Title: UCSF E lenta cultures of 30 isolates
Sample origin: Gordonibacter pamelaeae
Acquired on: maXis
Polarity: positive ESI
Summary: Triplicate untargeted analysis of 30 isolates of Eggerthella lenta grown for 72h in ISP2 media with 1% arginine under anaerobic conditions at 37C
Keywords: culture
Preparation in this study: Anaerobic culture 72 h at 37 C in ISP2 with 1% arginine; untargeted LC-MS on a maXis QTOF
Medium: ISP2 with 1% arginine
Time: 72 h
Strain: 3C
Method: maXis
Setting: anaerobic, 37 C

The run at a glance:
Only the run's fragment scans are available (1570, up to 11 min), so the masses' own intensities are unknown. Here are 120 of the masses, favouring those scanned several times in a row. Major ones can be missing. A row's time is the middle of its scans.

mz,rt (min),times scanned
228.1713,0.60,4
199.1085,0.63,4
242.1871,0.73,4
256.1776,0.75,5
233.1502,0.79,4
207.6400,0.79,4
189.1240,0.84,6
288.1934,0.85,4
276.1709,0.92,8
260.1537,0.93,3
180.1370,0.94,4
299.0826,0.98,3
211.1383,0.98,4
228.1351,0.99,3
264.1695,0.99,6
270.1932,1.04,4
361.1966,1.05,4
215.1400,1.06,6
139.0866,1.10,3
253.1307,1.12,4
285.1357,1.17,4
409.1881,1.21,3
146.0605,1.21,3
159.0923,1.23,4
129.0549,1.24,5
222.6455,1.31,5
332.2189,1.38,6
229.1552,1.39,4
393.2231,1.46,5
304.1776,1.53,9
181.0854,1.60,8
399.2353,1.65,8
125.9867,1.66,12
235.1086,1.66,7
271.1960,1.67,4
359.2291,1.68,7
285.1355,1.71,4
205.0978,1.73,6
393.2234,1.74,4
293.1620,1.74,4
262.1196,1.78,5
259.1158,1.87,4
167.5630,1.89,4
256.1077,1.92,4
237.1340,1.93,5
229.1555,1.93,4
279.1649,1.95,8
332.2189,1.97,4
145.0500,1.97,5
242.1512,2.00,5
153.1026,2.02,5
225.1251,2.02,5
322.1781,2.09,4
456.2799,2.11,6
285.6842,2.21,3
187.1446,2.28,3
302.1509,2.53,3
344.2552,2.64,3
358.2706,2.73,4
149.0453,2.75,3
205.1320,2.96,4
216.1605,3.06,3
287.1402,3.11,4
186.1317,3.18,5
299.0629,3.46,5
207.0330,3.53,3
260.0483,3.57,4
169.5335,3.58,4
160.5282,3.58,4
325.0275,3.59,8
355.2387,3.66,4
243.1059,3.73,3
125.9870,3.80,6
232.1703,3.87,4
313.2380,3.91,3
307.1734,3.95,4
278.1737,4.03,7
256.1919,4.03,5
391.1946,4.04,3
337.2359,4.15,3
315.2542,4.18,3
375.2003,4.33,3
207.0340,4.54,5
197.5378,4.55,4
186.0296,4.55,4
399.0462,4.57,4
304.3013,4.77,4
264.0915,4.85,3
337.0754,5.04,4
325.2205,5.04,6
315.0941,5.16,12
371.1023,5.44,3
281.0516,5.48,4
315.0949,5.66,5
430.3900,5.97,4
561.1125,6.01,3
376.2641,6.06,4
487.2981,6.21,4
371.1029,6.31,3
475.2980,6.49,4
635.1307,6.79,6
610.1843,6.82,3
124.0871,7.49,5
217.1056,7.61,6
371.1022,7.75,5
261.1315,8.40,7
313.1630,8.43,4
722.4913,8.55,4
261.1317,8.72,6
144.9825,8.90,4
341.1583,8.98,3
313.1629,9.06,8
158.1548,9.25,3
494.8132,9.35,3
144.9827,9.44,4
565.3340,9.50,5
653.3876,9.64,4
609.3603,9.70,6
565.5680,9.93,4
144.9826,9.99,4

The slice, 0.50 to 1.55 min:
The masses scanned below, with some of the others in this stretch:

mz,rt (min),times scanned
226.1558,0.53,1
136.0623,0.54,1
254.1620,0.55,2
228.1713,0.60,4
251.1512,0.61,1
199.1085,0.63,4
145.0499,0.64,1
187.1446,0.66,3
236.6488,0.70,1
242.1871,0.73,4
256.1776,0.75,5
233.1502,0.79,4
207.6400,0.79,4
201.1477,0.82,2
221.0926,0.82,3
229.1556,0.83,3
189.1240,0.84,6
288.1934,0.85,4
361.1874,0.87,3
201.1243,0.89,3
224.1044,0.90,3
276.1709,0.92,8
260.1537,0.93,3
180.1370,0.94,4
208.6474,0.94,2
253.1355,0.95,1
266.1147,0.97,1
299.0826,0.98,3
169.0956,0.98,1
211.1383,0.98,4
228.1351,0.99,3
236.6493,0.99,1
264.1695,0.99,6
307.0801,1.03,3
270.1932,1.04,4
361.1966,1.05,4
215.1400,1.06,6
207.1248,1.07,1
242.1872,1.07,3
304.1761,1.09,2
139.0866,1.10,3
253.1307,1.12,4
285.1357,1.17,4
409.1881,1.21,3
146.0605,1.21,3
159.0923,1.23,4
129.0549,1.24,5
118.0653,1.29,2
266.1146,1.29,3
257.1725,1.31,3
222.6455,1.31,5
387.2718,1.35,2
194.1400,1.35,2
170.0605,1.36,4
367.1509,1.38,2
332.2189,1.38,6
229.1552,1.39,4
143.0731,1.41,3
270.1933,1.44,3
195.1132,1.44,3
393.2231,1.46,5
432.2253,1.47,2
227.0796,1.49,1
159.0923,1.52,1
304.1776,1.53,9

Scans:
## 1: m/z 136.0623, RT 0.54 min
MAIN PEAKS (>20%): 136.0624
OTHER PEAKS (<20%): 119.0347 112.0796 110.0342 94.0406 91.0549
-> The ion is C5H6N5+. Likely class: Imidazopyrimidines.
Fragment ions: 136.0624 C5H6N5+ precursor; 119.0347 C5H3N4+ (NH3 lost); 94.0406 C4H4N3+ (CH2N2 lost)

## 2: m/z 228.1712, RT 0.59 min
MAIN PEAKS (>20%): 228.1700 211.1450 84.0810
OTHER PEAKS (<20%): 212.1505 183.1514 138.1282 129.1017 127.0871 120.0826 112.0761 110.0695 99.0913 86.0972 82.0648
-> Likely formula C11H21N3O2 ([M+H]+, ion C11H22N3O2+).
Fragment ions: 228.1700 C11H22N3O2+ precursor; 211.1450 C11H19N2O2+ (NH3 lost); 138.1282 C9H16N+ (C2H6N2O2 lost); 129.1017 C6H13N2O+ (C5H9NO lost); 127.0871 C6H11N2O+; 112.0761 C6H10NO+; 99.0913 C5H11N2+; 86.0972 C5H12N+; 84.0810 C5H10N+; 82.0648 C5H8N+
Chance of each structure for C11H21N3O2 [M+H]+: CC(C)CC1NC(=O)C(CCCN)NC1=O (in silico) (0.06); 3-(4-aminobutyl)-6-propan-2-ylpiperazine-2,5-dione, CC(C)C1NC(=O)C(CCCCN)NC1=O (in silico) (0.04); none of these (0.90)

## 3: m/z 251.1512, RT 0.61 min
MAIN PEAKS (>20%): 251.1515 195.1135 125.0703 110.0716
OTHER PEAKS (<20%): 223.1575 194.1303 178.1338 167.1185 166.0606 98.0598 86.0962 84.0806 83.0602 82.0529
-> The ion is C12H19N4O2+. Likely class: Carboxylic acids and derivatives.
Fragment ions: 251.1515 C12H19N4O2+ precursor; 195.1135 C10H15N2O2+ (C2H4N2 lost); 178.1338 C10H16N3+ (C2H3NO2 lost); 167.1185 C9H15N2O+ (C3H4N2O lost); 166.0606 C7H8N3O2+ (C5H11N lost); 125.0703 C6H9N2O+; 110.0716 C5H8N3+; 98.0598 C5H8NO+; 86.0962 C5H12N+; 84.0806 C5H10N+; 83.0602 C4H7N2+

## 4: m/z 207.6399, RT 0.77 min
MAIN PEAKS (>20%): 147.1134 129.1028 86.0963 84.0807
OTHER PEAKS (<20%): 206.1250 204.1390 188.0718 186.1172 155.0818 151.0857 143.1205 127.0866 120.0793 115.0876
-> Formula: undetermined. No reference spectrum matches.

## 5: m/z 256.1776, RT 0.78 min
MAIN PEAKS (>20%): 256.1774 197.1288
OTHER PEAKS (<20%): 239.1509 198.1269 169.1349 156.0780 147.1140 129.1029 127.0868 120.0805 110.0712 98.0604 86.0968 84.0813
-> Likely formula C11H21N5O2 ([M+H]+, ion C11H22N5O2+). Likely class: Carboxylic acids and derivatives. This scan alone may not settle the call.
Fragment ions: 256.1774 C11H22N5O2+ precursor; 239.1509 C11H19N4O2+ (NH3 lost); 197.1288 C10H17N2O2+ (CH5N3 lost); 169.1349 C9H17N2O+ (C2H5N3O lost); 156.0780 C6H10N3O2+; 147.1140 C6H15N2O2+; 129.1029 C6H13N2O+; 127.0868 C6H11N2O+; 120.0805 C8H10N+; 110.0712 C5H8N3+; 98.0604 C5H8NO+; 86.0968 C5H12N+; 84.0813 C5H10N+

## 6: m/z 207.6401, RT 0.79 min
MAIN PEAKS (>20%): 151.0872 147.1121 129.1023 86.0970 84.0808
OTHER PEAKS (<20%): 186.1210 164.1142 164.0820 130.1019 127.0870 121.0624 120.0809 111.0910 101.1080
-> Formula: undetermined. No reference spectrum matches.

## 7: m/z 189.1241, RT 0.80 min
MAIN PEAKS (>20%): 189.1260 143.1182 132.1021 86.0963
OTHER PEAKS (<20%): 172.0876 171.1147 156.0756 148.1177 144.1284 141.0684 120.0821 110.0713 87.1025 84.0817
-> [M+H]+ of C8H16N2O3; a weak lead is Gly-Leu, CC(C)CC(NC(=O)CN)C(=O)O or something close to it. Likely class: Carboxylic acids and derivatives. This scan alone may not settle the call.
Fragment ions: 189.1260 C8H17N2O3+ precursor; 143.1182 C7H15N2O+ (CH2O2 lost); 132.1021 C6H14NO2+ (C2H3NO lost); 86.0963 C5H12N+; 84.0817 C5H10N+

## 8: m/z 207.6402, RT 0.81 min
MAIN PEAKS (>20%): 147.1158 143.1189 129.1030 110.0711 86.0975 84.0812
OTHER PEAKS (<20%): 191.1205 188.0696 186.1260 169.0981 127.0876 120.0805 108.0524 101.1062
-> Formula: undetermined. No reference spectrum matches.

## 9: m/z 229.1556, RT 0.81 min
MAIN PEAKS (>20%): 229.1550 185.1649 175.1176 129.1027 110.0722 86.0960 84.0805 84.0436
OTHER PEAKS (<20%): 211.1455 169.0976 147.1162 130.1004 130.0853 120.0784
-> Likely formula C11H20N2O3 ([M+H]+, ion C11H21N2O3+). Likely class: Carboxylic acids and derivatives.
Fragment ions: 229.1550 C11H21N2O3+ precursor; 211.1455 C11H19N2O2+ (H2O lost); 185.1649 C10H21N2O+ (CO2 lost); 169.0976 C8H13N2O2+ (C3H8O lost); 129.1027 C6H13N2O+; 86.0960 C5H12N+; 84.0805 C5H10N+; 84.0436 C4H6NO+

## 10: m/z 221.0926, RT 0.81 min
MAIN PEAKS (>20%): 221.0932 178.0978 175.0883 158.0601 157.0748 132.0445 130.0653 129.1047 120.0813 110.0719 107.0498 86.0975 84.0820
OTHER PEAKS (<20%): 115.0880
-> The ion is C11H13N2O3+. This scan alone may not settle the call.

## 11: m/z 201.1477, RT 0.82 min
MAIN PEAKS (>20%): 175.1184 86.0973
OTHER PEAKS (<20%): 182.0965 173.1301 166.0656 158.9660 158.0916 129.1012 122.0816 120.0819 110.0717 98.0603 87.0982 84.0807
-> Formula: undetermined. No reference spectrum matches.

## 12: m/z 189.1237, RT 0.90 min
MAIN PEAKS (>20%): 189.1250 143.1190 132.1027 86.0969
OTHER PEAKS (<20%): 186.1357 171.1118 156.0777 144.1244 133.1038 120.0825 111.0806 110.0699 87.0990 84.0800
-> Likely formula C8H16N2O3 ([M+H]+, ion C8H17N2O3+). Likely class: Carboxylic acids and derivatives.
Fragment ions: 189.1250 C8H17N2O3+ precursor; 143.1190 C7H15N2O+ (CH2O2 lost); 132.1027 C6H14NO2+ (C2H3NO lost); 86.0969 C5H12N+; 84.0800 C5H10N+
Chance of each structure for C8H16N2O3 [M+H]+: Gly-Ile, CCC(C)C(NC(=O)CN)C(=O)O (0.17); none of these (0.83)

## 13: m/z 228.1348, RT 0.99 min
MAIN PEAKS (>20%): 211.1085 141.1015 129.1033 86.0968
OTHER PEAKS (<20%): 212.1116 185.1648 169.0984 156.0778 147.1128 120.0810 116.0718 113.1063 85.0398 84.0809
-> Likely formula C10H17N3O3 ([M+H]+, ion C10H18N3O3+). Likely class: Carboxylic acids and derivatives.
Fragment ions: 211.1085 C10H15N2O3+ (NH3 lost); 169.0984 C8H13N2O2+ (C2H5NO lost); 156.0778 C6H10N3O2+ (C4H8O lost); 147.1128 C6H15N2O2+ (C4H3NO lost); 141.1015 C7H13N2O+ (C3H5NO2 lost); 129.1033 C6H13N2O+ (C4H5NO2 lost); 120.0810 C8H10N+; 116.0718 C5H10NO2+; 86.0968 C5H12N+; 85.0398 C3H5N2O+; 84.0809 C5H10N+
Chance of each structure for C10H17N3O3 [M+H]+: CC(C)CC1NC(=O)C(CC(N)=O)NC1=O (0.30); Cordycedipeptide A, CCC(C)C1NC(=O)C(CC(N)=O)NC1=O (0.12); none of these (0.58)

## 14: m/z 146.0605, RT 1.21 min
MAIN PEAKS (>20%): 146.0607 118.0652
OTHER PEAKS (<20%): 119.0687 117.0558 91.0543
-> The ion is C9H8NO+.
Fragment ions: 146.0607 C9H8NO+ precursor; 118.0652 C8H8N+ (CO lost); 91.0543 C7H7+ (C2HNO lost)

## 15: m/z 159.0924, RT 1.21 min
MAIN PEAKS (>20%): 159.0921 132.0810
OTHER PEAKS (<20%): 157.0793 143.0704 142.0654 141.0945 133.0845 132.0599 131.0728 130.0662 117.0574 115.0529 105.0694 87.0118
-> Likely formula C10H10N2 ([M+H]+, ion C10H11N2+). Likely class: Indoles and derivatives.
Fragment ions: 159.0921 C10H11N2+ precursor; 142.0654 C10H8N+ (NH3 lost); 132.0810 C9H10N+ (HCN lost); 130.0662 C9H8N+ (CH3N lost); 117.0574 C8H7N+•
Chance of each structure for C10H10N2 [M+H]+: 1,2,3,4-tetrahydropyrrolo[2,3-b]indole, c1ccc2c3c([nH]c2c1)NCC3 (0.39); 3-(aziridin-2-yl)-1H-indole, c1ccc2c(C3CN3)c[nH]c2c1 (0.10); 2-(1H-indol-3-yl)ethanimine, N=CCc1c[nH]c2ccccc12 (0.06); none of these (0.45)

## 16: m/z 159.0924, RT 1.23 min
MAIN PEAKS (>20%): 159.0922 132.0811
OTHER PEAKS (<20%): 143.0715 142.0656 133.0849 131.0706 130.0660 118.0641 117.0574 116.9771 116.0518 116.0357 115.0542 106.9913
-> Likely formula C10H10N2 ([M+H]+, ion C10H11N2+). Likely class: Indoles and derivatives.
Fragment ions: 159.0922 C10H11N2+ precursor; 142.0656 C10H8N+ (NH3 lost); 132.0811 C9H10N+ (HCN lost); 130.0660 C9H8N+ (CH3N lost); 117.0574 C8H7N+•; 115.0542 C9H7+ (CH4N2 lost)
Chance of each structure for C10H10N2 [M+H]+: 1,2,3,4-tetrahydropyrrolo[2,3-b]indole, c1ccc2c3c([nH]c2c1)NCC3 (0.39); 3-(aziridin-2-yl)-1H-indole, c1ccc2c(C3CN3)c[nH]c2c1 (0.10); 2-(1H-indol-3-yl)ethanimine, N=CCc1c[nH]c2ccccc12 (0.06); none of these (0.45)

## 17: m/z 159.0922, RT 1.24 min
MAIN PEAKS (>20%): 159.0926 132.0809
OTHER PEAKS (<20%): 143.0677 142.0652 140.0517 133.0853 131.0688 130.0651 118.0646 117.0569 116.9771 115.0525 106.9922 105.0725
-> Likely formula C10H10N2 ([M+H]+, ion C10H11N2+).
Fragment ions: 159.0926 C10H11N2+ precursor; 142.0652 C10H8N+ (NH3 lost); 132.0809 C9H10N+ (HCN lost); 130.0651 C9H8N+ (CH3N lost); 118.0646 C8H8N+ (C2H3N lost); 117.0569 C8H7N+•
Chance of each structure for C10H10N2 [M+H]+: 1,2,3,4-tetrahydropyrrolo[2,3-b]indole, c1ccc2c3c([nH]c2c1)NCC3 (0.29); 4-(1H-pyridin-4-ylidene)-1H-pyridine, C1=CC(=C2C=CNC=C2)C=CN1 (0.07); 3-(aziridin-2-yl)-1H-indole, c1ccc2c(C3CN3)c[nH]c2c1 (0.05); 1,2,3,4-tetrahydropyrrolo[3,4-b]indole, c1ccc2c3c([nH]c2c1)CNC3 (0.05); 2-(1H-indol-3-yl)ethanimine, N=CCc1c[nH]c2ccccc12 (0.04); none of these (0.50)

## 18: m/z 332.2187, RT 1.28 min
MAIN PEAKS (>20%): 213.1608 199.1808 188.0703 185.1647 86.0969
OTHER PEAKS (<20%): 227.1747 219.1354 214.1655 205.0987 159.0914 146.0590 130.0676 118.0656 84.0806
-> Likely formula C15H29N3O5 ([M+H]+, ion C15H30N3O5+). Likely class: Polypeptides.
Fragment ions: 227.1747 C12H23N2O2+; 219.1354 C9H19N2O4+; 213.1608 C11H21N2O2+; 199.1808 C11H23N2O+; 185.1647 C10H21N2O+; 159.0914 C10H11N2+; 118.0656 C8H8N+; 86.0969 C5H12N+; 84.0806 C5H10N+
Chance of each structure for C15H29N3O5 [M+H]+: Ile-Val-Thr, CCC(C)C(N)C(=O)NC(C(=O)NC(C(=O)O)C(C)O)C(C)C (0.26); Leu-Val-Thr, CC(C)CC(N)C(=O)NC(C(=O)NC(C(=O)O)C(C)O)C(C)C (0.21); none of these (0.53)

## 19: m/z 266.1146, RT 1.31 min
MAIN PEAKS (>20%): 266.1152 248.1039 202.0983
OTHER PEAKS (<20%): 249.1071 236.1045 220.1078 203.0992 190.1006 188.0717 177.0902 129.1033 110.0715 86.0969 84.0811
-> Likely formula C12H15N3O4 ([M+H]+, ion C12H16N3O4+).
Fragment ions: 266.1152 C12H16N3O4+ precursor; 248.1039 C12H14N3O3+ (H2O lost); 236.1045 C11H14N3O3+ (CH2O lost); 220.1078 C11H14N3O2+ (CH2O2 lost); 202.0983 C11H12N3O+ (CH2O2 + H2O lost); 188.0717 C11H10NO2+ (CH6N2O2 lost); 129.1033 C6H13N2O+; 110.0715 C5H8N3+; 86.0969 C5H12N+; 84.0811 C5H10N+

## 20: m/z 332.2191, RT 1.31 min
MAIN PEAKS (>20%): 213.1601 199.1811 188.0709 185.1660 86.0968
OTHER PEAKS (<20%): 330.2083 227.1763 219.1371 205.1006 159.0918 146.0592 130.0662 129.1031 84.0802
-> Likely formula C15H29N3O5 ([M+H]+, ion C15H30N3O5+).
Fragment ions: 227.1763 C12H23N2O2+; 213.1601 C11H21N2O2+; 199.1811 C11H23N2O+; 185.1660 C10H21N2O+; 159.0918 C10H11N2+; 130.0662 C9H8N+; 129.1031 C6H13N2O+; 86.0968 C5H12N+; 84.0802 C5H10N+

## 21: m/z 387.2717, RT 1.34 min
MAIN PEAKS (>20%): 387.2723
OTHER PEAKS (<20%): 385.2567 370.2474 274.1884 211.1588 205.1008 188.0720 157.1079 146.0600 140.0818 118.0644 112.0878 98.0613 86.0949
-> Likely formula C17H34N6O4 ([M+H]+, ion C17H35N6O4+). Likely class: Polypeptides.
Fragment ions: 387.2723 C17H35N6O4+ precursor; 370.2474 C17H32N5O4+ (NH3 lost); 274.1884 C11H24N5O3+; 188.0720 C11H10NO2+; 157.1079 C6H13N4O+; 146.0600 C9H8NO+; 140.0818 C6H10N3O+; 118.0644 C8H8N+; 112.0878 C5H10N3+; 98.0613 C5H8NO+

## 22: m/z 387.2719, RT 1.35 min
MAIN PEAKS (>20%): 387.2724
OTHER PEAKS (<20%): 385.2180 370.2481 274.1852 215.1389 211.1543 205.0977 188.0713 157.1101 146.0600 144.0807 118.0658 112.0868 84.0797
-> Likely formula C17H34N6O4 ([M+H]+, ion C17H35N6O4+). Likely class: Polypeptides.
Fragment ions: 387.2724 C17H35N6O4+ precursor; 215.1389 C10H19N2O3+; 205.0977 C11H13N2O2+; 188.0713 C11H10NO2+; 146.0600 C9H8NO+; 144.0807 C10H10N+; 118.0658 C8H8N+; 112.0868 C5H10N3+

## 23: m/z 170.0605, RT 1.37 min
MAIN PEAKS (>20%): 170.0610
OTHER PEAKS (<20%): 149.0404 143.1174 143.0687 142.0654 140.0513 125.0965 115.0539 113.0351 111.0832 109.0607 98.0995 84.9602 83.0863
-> Likely formula C11H7NO ([M+H]+, ion C11H8NO+).
Fragment ions: 170.0610 C11H8NO+ precursor; 142.0654 C10H8N+ (CO lost); 115.0539 C9H7+ (C2HNO lost)

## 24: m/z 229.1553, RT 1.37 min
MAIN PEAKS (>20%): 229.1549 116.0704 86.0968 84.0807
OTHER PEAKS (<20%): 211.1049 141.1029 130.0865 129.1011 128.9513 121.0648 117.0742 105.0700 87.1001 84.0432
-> Likely formula C11H20N2O3 ([M+H]+, ion C11H21N2O3+). Likely class: Carboxylic acids and derivatives.
Fragment ions: 229.1549 C11H21N2O3+ precursor; 141.1029 C7H13N2O+ (C4H8O2 lost); 130.0865 C6H12NO2+ (C5H9NO lost); 121.0648 C8H9O+; 116.0704 C5H10NO2+; 105.0700 C8H9+; 86.0968 C5H12N+; 84.0807 C5H10N+

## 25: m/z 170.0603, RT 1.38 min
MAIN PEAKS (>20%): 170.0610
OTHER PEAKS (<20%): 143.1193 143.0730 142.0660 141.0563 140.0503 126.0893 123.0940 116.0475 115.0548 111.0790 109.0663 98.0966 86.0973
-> Likely formula C11H7NO ([M+H]+, ion C11H8NO+).
Fragment ions: 170.0610 C11H8NO+ precursor; 142.0660 C10H8N+ (CO lost); 140.0503 C10H6N+ (CH2O lost); 115.0548 C9H7+ (C2HNO lost)
Chance of each structure: 3-amino-2-naphthoic acid, Nc1cc2ccccc2cc1C(=O)O as [M+H-H2O]+ (0.09); furoquinoline, c1cnc2c(c1)ccc1occc12 as [M+H]+ (0.05); none of these (0.86)

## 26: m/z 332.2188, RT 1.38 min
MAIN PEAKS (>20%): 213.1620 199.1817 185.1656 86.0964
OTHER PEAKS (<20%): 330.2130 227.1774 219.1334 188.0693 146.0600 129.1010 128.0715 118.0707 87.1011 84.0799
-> Likely formula C15H29N3O5 ([M+H]+, ion C15H30N3O5+). Likely class: Polypeptides.
Fragment ions: 219.1334 C9H19N2O4+; 199.1817 C11H23N2O+; 185.1656 C10H21N2O+; 146.0600 C9H8NO+; 128.0715 C6H10NO2+; 86.0964 C5H12N+
Chance of each structure for C15H29N3O5 [M+H]+: Ile-Val-Thr, CCC(C)C(N)C(=O)NC(C(=O)NC(C(=O)O)C(C)O)C(C)C (0.26); Leu-Val-Thr, CC(C)CC(N)C(=O)NC(C(=O)NC(C(=O)O)C(C)O)C(C)C (0.21); none of these (0.53)

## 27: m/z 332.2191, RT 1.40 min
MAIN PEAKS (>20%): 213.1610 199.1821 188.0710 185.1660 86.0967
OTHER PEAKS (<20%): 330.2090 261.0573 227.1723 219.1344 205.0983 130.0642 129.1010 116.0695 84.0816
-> Likely formula C15H29N3O5 ([M+H]+, ion C15H30N3O5+).
Fragment ions: 219.1344 C9H19N2O4+; 213.1610 C11H21N2O2+; 199.1821 C11H23N2O+; 185.1660 C10H21N2O+; 86.0967 C5H12N+; 84.0816 C5H10N+

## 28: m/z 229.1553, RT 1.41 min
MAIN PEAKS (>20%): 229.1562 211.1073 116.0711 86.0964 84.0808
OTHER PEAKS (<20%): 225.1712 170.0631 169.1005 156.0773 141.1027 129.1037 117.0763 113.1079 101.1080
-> Likely formula C11H20N2O3 ([M+H]+, ion C11H21N2O3+). Likely class: Carboxylic acids and derivatives.
Fragment ions: 229.1562 C11H21N2O3+ precursor; 141.1027 C7H13N2O+ (C4H8O2 lost); 116.0711 C5H10NO2+; 113.1079 C6H13N2+; 101.1080 C5H13N2+; 86.0964 C5H12N+; 84.0808 C5H10N+

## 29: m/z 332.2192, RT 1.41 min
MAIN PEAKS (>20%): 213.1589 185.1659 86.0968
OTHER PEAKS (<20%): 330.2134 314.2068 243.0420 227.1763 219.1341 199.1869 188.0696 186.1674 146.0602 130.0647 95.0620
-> Likely formula C15H29N3O5 ([M+H]+, ion C15H30N3O5+).
Fragment ions: 314.2068 C15H28N3O4+ (H2O lost); 227.1763 C12H23N2O2+; 219.1341 C9H19N2O4+; 213.1589 C11H21N2O2+; 185.1659 C10H21N2O+; 146.0602 C9H8NO+; 130.0647 C9H8N+; 86.0968 C5H12N+

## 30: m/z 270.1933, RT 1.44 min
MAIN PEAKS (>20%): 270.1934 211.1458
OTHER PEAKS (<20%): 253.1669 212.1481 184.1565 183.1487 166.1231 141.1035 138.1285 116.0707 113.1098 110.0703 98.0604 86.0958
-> Likely formula C12H23N5O2 ([M+H]+, ion C12H24N5O2+). Likely class: Carboxylic acids and derivatives.
Fragment ions: 270.1934 C12H24N5O2+ precursor; 253.1669 C12H21N4O2+ (NH3 lost); 211.1458 C11H19N2O2+ (CH5N3 lost); 184.1565 C8H18N5+ (C4H6O2 lost); 183.1487 C10H19N2O+ (C2H5N3O lost); 166.1231 C10H16NO+; 141.1035 C7H13N2O+; 138.1285 C9H16N+; 116.0707 C5H10NO2+; 98.0604 C5H8NO+; 86.0958 C5H12N+
Chance of each structure for C12H23N5O2 [M+H]+: cyclo(L-Leu-Arg), CC(C)CC1NC(=O)C(CCCNC(=N)N)NC1=O (0.44); CCC(C)C1NC(=O)C(CCCNC(=N)N)NC1=O (in silico) (0.07); none of these (0.49)

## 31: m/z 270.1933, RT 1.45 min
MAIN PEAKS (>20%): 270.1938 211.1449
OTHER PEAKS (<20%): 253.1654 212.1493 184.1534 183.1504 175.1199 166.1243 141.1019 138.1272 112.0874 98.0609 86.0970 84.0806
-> Likely formula C12H23N5O2 ([M+H]+, ion C12H24N5O2+). Likely class: Carboxylic acids and derivatives.
Fragment ions: 270.1938 C12H24N5O2+ precursor; 253.1654 C12H21N4O2+ (NH3 lost); 211.1449 C11H19N2O2+ (CH5N3 lost); 183.1504 C10H19N2O+ (C2H5N3O lost); 141.1019 C7H13N2O+; 138.1272 C9H16N+; 112.0874 C5H10N3+; 98.0609 C5H8NO+; 86.0970 C5H12N+
Chance of each structure for C12H23N5O2 [M+H]+: cyclo(L-Leu-Arg), CC(C)CC1NC(=O)C(CCCNC(=N)N)NC1=O (0.44); CCC(C)C1NC(=O)C(CCCNC(=N)N)NC1=O (in silico) (0.07); none of these (0.49)

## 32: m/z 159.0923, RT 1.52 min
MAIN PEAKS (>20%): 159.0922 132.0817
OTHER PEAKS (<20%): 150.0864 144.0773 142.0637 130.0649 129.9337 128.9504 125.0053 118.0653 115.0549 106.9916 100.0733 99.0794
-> The ion is C10H11N2+.
Fragment ions: 159.0922 C10H11N2+ precursor; 132.0817 C9H10N+ (HCN lost); 130.0649 C9H8N+ (CH3N lost); 118.0653 C8H8N+ (C2H3N lost); 115.0549 C9H7+ (CH4N2 lost)

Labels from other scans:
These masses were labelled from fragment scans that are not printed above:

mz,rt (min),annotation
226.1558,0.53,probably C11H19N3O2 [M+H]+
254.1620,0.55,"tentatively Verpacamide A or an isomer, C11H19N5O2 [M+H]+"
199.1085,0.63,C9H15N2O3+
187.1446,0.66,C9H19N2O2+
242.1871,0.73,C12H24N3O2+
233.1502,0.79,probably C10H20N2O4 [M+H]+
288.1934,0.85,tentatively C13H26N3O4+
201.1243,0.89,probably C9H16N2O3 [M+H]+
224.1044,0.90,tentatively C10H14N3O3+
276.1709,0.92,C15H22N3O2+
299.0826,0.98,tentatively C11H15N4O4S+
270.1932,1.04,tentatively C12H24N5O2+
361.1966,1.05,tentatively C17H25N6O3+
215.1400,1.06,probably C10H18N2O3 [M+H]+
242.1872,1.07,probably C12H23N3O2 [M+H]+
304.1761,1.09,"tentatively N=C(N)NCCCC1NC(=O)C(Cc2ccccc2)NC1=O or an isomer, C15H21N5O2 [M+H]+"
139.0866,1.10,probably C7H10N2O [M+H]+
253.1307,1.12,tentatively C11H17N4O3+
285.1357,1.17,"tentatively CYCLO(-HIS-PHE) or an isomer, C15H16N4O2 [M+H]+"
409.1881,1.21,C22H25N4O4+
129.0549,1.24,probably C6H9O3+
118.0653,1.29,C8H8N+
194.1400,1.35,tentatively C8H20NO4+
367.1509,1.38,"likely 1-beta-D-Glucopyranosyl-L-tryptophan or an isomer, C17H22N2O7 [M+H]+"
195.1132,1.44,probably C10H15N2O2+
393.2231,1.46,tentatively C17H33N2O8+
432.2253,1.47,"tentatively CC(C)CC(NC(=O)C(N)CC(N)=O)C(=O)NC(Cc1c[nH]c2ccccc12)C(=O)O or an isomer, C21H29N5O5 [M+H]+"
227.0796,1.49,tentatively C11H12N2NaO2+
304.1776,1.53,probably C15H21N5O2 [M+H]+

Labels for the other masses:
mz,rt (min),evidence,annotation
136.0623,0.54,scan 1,C5H6N5+
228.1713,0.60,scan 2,probably C11H21N3O2 [M+H]+
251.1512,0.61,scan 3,C12H19N4O2+
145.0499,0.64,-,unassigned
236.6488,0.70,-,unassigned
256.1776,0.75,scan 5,probably C11H21N5O2 [M+H]+
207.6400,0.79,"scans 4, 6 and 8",unassigned
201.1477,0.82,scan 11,unassigned
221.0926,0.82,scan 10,probably C11H13N2O3+
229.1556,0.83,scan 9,probably C11H20N2O3 [M+H]+
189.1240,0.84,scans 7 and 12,"tentatively Gly-Leu or an isomer, C8H16N2O3 [M+H]+"
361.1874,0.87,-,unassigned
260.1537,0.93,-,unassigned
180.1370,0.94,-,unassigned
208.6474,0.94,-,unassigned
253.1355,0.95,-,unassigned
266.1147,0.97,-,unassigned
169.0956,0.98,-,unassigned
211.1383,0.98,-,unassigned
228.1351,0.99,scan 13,probably C10H17N3O3 [M+H]+
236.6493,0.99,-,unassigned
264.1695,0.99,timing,probably [M+Na]+ of the molecule that gives 242.1872 (C12H23N3O2)
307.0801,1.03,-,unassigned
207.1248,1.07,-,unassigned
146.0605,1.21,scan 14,C9H8NO+
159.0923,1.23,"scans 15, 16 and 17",probably C10H10N2 [M+H]+
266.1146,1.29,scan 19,probably C12H15N3O4 [M+H]+
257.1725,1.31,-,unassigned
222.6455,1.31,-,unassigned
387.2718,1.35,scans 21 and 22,probably C17H34N6O4 [M+H]+
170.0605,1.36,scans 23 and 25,probably C11H7NO [M+H]+
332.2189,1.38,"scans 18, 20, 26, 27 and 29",probably C15H29N3O5 [M+H]+
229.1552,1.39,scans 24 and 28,probably C11H20N2O3 [M+H]+
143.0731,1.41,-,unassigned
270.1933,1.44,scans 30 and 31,probably C12H23N5O2 [M+H]+
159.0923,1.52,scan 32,C10H11N2+

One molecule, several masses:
- At 1.07 min, 2 masses probably come from one molecule, C12H23N3O2: 242.1872 [M+H]+ and 264.1695 [M+Na]+.